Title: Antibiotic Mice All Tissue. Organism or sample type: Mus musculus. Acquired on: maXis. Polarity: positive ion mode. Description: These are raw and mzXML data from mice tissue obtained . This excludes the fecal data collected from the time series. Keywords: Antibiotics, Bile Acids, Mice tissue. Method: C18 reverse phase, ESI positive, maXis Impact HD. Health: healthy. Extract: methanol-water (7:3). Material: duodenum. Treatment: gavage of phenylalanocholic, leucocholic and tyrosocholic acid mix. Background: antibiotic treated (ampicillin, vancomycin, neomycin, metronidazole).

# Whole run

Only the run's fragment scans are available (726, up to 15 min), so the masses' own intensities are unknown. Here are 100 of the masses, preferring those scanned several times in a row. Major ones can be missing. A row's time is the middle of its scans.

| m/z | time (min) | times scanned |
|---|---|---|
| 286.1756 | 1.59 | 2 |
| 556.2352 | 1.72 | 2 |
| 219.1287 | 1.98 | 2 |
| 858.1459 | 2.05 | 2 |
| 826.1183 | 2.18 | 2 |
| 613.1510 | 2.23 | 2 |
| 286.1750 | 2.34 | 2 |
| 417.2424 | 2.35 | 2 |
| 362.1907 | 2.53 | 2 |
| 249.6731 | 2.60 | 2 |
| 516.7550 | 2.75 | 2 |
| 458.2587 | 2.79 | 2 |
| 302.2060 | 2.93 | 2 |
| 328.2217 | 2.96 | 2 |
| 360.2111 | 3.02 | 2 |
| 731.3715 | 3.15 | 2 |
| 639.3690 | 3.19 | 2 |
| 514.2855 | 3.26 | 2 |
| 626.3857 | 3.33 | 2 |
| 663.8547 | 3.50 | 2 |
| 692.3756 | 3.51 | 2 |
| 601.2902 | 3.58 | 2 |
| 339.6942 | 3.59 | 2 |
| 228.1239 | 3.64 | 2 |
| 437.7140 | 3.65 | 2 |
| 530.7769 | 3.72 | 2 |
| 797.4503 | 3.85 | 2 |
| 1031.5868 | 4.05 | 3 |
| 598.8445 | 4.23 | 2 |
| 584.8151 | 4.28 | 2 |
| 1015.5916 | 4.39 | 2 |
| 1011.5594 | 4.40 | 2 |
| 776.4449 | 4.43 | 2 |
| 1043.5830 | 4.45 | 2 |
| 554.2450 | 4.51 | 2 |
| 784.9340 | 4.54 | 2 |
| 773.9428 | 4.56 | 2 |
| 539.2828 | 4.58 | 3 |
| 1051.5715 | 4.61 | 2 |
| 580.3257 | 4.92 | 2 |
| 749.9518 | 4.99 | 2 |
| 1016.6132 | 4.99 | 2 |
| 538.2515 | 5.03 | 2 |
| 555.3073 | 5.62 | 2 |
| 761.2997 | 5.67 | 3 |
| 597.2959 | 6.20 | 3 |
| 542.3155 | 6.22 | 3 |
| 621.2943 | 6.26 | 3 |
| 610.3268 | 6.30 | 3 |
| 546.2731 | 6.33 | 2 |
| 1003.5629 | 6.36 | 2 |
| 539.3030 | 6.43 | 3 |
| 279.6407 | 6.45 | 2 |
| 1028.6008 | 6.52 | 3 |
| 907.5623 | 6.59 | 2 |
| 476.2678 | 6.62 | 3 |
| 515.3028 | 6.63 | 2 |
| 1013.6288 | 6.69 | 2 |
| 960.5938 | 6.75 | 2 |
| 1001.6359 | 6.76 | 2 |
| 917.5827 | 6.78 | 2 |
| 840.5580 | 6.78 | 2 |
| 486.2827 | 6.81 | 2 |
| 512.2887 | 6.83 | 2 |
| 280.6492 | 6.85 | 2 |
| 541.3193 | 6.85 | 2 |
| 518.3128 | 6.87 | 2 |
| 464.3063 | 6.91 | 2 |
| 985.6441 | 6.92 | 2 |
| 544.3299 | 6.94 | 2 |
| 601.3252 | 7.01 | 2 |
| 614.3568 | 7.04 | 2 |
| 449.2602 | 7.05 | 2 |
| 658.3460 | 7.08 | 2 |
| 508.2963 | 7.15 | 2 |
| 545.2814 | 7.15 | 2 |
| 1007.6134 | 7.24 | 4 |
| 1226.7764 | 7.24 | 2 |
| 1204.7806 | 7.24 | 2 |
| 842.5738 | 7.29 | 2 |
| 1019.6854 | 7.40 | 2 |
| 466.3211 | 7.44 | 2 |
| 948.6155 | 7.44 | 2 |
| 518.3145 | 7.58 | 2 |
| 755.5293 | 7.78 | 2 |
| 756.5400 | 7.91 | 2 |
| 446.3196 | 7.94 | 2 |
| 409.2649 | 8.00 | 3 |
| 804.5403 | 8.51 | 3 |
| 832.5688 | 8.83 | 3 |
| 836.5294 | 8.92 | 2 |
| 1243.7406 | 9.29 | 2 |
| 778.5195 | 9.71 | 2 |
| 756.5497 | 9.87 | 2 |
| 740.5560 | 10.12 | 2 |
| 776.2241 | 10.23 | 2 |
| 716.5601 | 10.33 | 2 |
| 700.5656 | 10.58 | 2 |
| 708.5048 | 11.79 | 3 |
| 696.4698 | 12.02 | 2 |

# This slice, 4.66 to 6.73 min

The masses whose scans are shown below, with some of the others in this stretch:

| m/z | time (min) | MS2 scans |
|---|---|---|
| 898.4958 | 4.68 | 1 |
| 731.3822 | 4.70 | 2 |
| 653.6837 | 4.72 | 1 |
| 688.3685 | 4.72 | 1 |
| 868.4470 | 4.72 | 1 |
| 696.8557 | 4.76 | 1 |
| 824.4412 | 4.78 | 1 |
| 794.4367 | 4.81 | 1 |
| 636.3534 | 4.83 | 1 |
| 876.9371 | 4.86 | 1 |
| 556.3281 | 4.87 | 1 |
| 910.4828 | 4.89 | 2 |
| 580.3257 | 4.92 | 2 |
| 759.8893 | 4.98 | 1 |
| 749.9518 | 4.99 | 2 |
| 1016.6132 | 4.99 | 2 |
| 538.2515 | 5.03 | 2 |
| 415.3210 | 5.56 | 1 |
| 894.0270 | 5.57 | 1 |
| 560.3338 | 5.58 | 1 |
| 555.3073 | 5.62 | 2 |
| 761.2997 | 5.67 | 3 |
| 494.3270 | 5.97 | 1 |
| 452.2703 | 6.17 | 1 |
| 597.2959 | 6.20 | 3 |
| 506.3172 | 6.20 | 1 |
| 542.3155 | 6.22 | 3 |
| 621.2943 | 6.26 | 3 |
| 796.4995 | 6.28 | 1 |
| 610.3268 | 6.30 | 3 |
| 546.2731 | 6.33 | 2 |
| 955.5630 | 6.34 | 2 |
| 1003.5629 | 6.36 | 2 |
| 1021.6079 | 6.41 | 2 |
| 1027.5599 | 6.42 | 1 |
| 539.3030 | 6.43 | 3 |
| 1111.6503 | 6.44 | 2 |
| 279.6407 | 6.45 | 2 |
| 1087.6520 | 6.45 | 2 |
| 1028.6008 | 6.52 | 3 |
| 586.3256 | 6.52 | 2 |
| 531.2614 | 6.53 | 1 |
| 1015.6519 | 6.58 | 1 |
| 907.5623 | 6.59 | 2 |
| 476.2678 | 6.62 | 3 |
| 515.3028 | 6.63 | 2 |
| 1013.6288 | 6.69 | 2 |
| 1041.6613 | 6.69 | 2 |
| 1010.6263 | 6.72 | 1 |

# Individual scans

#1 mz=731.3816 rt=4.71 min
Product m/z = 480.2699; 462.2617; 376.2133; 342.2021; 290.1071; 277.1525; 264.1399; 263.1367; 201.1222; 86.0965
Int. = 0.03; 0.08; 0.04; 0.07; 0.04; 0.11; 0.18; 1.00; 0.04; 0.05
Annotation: Formula only (level 4): C42H47FN8O3, [M+H]+.
Fragment ions: 86.0965 C5H12N+; 290.1071 C18H13FN3+

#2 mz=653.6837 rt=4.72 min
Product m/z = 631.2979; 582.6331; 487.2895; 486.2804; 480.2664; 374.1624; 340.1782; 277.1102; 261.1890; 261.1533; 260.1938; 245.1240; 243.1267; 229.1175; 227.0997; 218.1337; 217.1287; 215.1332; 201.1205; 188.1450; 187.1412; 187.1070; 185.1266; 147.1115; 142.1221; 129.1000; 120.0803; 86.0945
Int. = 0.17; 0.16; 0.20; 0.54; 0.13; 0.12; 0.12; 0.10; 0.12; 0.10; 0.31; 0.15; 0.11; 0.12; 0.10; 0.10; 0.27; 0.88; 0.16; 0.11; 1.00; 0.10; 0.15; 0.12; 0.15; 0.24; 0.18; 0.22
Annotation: By mass alone: 147.1115 C6H15N2O2+, 120.0803 C8H10N+.

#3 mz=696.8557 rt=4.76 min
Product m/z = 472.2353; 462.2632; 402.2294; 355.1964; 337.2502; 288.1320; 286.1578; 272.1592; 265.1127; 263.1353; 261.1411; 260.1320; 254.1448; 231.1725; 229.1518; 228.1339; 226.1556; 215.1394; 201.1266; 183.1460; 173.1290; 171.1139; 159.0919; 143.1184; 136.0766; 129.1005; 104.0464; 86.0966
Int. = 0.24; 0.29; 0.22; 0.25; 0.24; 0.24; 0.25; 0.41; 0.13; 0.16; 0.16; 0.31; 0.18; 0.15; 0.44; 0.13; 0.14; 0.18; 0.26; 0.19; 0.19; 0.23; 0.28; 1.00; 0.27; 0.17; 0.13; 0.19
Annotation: By mass alone: 143.1184 C7H15N2O+, 136.0766 C8H10NO+, 86.0966 C5H12N+.

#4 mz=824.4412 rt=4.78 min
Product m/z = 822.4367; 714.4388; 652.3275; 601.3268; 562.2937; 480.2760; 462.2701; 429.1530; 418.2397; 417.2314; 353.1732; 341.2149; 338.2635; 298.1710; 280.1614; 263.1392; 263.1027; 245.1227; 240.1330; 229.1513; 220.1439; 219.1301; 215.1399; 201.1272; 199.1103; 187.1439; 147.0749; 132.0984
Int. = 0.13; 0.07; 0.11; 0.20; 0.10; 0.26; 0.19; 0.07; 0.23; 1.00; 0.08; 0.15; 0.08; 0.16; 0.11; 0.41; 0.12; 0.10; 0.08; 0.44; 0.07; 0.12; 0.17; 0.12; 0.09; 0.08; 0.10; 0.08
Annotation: By mass alone: 147.0749 C5H11N2O3+.

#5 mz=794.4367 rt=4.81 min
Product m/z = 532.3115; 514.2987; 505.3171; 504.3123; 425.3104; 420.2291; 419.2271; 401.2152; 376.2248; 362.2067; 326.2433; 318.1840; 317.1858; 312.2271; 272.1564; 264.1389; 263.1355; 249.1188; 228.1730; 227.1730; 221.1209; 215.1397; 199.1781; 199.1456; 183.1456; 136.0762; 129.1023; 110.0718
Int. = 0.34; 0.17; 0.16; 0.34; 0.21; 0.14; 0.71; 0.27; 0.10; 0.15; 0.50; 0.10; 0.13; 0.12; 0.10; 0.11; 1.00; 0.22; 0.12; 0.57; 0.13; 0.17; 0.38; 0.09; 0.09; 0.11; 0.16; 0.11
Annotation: By mass alone: 136.0762 C8H10NO+.

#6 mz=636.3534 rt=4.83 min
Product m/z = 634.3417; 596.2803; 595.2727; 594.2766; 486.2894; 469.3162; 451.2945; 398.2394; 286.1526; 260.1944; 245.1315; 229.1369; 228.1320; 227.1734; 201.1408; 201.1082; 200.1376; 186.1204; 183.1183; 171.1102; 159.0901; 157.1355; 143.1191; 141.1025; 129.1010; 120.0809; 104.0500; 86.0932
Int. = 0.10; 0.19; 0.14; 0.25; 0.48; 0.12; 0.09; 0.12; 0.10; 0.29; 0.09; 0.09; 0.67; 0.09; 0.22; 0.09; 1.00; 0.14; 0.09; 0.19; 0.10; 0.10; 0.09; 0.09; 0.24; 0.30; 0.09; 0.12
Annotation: By mass alone: 141.1025 C7H13N2O+, 120.0809 C8H10N+, 104.0500 C7H6N+.

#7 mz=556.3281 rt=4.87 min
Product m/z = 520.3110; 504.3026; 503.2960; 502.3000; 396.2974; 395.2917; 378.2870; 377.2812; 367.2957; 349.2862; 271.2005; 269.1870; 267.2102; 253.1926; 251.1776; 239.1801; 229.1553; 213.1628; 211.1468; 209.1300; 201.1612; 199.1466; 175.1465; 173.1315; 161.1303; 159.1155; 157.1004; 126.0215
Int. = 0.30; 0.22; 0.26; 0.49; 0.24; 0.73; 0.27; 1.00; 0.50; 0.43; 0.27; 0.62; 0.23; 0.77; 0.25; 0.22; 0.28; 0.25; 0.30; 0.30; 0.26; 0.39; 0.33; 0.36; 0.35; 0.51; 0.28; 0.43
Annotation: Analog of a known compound (CC(C=CC(=O)NCCS(=O)(=O)O)C1CCC2C3C(O)C(O)C4CC(O)CCC4(C)C3CCC12C); mass difference +42.0470, +C3H6. So [M+H]+ of C29H49NO7S. The scaffold is a hypothesis.
Fragment ions: 126.0215 C2H8NO3S+; 157.1004 C12H13+; 159.1155 C12H15+; 173.1315 C13H17+; 175.1465 C13H19+; 199.1466 C15H19+; 211.1468 C16H19+; 213.1628 C16H21+; 239.1801 C18H23+; 251.1776 C19H23+; 253.1926 C19H25+; 267.2102 C20H27+; 349.2862 C26H37+; 377.2812 C27H37O+; 395.2917 C27H39O2+; 502.3000 C29H44NO4S+ (3 H2O lost); 520.3110 C29H46NO5S+ (2 H2O lost)

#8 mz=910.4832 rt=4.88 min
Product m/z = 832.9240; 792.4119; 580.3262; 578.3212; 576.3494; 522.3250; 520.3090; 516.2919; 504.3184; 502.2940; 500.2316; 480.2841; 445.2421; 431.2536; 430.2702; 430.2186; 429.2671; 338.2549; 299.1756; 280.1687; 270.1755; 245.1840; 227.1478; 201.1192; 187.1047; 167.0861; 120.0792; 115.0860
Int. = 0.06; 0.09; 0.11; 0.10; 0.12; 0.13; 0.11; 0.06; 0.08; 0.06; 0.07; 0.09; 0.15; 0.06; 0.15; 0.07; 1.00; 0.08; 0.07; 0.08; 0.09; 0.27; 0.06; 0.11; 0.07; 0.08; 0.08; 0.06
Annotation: By mass alone: 115.0860 C5H11N2O+.

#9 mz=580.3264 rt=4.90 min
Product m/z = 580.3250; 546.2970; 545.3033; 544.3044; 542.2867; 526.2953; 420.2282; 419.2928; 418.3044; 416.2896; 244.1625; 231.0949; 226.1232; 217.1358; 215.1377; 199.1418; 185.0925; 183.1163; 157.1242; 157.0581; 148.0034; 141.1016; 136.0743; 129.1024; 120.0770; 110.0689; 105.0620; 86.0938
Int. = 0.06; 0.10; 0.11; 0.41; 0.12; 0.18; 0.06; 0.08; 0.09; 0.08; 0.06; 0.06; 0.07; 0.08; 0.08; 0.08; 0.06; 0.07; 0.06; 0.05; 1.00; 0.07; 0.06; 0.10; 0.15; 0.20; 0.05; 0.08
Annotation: Likely formula C29H51NO7S ([M+Na]+, ion C29H51NNaO7S+). Likely class: Steroids and steroid derivatives.
Candidates for C29H51NO7S [M+Na]+, with the chance of each: CC(CCCC(C)C1CCC2C3C(O)CC4CC(O)CC(O)C4(C)C3CCC12C)C(=O)NCCS(=O)(=O)O: 7%; CC(CCCC(C)C1CCC2C3C(O)CC4CC(O)CCC4(C)C3CC(O)C12C)C(=O)NCCS(=O)(=O)O: 5%; none of these: 88%
Fragment ions: 120.0770 C6H11NNa+; 136.0743 C8H10NO+; 185.0925 C11H14NaO+; 580.3250 C29H51NNaO7S+ precursor

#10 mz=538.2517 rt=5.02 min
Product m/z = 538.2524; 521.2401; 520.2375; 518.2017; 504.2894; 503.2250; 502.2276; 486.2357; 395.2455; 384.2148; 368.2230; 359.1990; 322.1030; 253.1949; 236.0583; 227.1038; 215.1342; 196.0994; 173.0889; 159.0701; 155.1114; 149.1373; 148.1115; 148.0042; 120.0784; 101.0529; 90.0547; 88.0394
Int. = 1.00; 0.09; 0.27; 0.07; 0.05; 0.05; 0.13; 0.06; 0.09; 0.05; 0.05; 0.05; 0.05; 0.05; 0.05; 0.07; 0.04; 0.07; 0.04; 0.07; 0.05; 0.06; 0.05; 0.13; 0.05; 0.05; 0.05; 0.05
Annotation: Precursor loses 2 H2O to 502.2276. By mass alone: 148.1115 C10H14N+, 90.0547 C3H8NO2+, 88.0394 C3H6NO2+.

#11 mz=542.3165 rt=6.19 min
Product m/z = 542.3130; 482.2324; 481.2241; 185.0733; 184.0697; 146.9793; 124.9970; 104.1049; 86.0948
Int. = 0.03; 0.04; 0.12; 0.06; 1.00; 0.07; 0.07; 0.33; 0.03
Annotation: Tentative composition C26H48NNaO7P+. What was isolated is the M+2 isotope of that ion.

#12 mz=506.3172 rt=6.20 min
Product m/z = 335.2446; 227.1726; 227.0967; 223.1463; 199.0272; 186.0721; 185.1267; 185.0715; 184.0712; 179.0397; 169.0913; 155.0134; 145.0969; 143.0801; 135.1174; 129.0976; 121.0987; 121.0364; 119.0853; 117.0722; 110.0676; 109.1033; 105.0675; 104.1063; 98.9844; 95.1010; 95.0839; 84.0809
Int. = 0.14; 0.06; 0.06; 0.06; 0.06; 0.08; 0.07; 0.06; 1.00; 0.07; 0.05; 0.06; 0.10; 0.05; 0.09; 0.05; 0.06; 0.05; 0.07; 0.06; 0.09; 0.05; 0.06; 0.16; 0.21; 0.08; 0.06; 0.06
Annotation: By mass alone: 135.1174 C10H15+, 119.0853 C9H11+, 104.1063 C5H14NO+, 84.0809 C5H10N+.

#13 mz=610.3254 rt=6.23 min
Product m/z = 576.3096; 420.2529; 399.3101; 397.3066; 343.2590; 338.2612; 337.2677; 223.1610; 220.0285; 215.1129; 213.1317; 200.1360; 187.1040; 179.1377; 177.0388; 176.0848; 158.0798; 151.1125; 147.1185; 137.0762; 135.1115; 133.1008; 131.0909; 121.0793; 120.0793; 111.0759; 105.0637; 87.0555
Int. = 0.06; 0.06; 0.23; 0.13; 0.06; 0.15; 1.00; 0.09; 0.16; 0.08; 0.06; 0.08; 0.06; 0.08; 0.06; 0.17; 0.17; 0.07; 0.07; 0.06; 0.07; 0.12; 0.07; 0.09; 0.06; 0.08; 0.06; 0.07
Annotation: By mass alone: 151.1125 C10H15O+, 135.1115 C5H15N2O2+, 133.1008 C10H13+, 87.0555 C3H7N2O+.

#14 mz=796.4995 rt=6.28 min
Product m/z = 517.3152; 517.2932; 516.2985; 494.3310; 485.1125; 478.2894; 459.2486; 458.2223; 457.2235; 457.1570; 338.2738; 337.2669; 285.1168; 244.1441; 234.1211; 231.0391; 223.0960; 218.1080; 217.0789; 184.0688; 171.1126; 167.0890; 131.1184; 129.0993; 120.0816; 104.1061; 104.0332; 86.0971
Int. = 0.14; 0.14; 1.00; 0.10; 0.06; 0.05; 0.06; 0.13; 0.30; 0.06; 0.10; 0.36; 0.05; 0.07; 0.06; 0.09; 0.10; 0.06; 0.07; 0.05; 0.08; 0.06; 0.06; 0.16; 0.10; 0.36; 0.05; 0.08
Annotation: By mass alone: 131.1184 C6H15N2O+, 120.0816 C8H10N+, 104.1061 C5H14NO+, 104.0332 C3H6NO3+, 86.0971 C5H12N+.

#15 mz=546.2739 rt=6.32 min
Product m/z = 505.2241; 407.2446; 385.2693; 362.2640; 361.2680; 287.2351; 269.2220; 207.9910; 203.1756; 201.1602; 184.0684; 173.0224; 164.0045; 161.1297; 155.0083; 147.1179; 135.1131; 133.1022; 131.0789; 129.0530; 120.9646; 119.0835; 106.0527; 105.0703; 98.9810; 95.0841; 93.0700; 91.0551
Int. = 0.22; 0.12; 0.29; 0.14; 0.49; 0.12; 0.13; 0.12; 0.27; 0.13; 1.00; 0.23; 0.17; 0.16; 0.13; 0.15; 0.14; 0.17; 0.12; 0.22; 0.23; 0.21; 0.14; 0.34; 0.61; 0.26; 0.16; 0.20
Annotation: By mass alone: 105.0703 C8H9+, 93.0700 C7H9+, 91.0551 C7H7+.

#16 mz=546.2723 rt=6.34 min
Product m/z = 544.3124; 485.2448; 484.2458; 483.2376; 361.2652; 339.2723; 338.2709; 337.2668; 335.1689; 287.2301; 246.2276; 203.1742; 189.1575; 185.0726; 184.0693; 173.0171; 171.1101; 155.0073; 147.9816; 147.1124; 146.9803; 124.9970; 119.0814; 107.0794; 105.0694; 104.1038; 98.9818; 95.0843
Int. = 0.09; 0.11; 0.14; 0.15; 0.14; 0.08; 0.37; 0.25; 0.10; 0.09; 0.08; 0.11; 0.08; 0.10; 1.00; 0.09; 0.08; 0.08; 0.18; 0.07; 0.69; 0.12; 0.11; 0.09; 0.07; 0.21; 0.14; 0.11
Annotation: By mass alone: 105.0694 C8H9+.

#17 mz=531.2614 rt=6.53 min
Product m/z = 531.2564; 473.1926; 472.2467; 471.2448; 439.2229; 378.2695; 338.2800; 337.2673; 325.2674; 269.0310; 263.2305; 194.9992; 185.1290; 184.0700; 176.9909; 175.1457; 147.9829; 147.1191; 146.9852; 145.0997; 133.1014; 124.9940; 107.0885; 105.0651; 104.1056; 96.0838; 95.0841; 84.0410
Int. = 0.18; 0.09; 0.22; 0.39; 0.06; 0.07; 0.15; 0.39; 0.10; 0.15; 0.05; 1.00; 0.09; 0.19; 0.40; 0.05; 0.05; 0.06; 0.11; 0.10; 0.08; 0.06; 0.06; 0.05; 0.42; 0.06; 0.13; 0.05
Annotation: By mass alone: 133.1014 C10H13+, 105.0651 C3H9N2O2+, 104.1056 C5H14NO+.

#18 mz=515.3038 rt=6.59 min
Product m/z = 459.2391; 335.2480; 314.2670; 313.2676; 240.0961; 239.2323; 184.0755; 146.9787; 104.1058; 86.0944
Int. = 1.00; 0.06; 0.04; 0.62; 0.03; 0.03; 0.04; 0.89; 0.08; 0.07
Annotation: Precursor loses C4H8 to 459.2391. By mass alone: 104.1058 C5H14NO+.

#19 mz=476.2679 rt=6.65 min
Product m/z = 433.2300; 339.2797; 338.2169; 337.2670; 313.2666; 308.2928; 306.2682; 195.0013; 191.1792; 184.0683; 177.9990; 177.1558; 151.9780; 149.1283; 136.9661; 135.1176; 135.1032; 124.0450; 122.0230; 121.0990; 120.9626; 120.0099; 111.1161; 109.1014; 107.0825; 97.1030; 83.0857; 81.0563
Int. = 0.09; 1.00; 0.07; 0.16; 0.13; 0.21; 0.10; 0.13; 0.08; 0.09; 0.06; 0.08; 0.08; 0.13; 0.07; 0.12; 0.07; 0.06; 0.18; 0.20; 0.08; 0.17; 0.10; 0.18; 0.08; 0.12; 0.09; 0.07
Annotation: By mass alone: 135.1176 C10H15+, 111.1161 C8H15+, 109.1014 C8H13+, 83.0857 C6H11+.

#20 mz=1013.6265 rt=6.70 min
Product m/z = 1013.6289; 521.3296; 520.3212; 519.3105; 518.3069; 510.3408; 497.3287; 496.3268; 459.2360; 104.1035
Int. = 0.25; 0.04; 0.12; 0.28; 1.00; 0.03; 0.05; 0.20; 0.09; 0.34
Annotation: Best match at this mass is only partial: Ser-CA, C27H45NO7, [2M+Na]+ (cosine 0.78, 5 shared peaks).

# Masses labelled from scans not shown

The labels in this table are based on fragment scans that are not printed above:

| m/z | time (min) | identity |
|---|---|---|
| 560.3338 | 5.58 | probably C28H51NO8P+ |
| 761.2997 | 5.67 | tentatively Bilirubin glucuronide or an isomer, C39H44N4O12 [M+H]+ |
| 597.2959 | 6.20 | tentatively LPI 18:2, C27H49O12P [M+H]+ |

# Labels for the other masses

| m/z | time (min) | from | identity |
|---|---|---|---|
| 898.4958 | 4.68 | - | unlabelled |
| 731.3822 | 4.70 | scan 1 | probably C42H47FN8O3 [M+H]+ |
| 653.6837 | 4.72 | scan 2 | unlabelled |
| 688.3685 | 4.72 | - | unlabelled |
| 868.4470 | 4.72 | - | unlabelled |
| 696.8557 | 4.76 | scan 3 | unlabelled |
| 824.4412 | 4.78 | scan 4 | unlabelled |
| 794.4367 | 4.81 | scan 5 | unlabelled |
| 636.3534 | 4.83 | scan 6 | unlabelled |
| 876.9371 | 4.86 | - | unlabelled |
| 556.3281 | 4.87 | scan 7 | probably C29H49NO7S [M+H]+ |
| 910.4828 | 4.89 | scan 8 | unlabelled |
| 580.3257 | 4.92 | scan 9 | probably C29H51NO7S [M+Na]+ |
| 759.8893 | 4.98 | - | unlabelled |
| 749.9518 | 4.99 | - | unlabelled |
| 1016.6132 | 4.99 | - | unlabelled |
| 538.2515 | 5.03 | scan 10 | unlabelled |
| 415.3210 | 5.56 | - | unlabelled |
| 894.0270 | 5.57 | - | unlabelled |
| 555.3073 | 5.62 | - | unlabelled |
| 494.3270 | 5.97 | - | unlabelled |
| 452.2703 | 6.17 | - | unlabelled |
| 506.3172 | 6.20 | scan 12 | unlabelled |
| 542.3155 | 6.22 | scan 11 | perhaps an isotope peak of C26H48NNaO7P+ |
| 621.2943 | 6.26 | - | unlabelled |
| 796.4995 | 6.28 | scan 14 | unlabelled |
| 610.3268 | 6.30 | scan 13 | unlabelled |
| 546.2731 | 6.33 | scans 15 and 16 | unlabelled |
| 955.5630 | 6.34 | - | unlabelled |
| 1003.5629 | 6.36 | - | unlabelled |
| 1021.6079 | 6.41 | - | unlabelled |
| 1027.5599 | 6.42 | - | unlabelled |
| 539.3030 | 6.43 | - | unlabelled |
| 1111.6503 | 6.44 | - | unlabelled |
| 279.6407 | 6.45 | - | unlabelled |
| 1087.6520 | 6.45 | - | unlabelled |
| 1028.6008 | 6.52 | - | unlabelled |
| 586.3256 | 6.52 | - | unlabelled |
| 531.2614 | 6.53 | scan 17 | unlabelled |
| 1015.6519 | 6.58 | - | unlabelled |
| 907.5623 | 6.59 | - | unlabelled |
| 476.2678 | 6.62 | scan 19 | unlabelled |
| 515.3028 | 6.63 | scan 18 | unlabelled |
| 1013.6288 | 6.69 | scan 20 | unlabelled |
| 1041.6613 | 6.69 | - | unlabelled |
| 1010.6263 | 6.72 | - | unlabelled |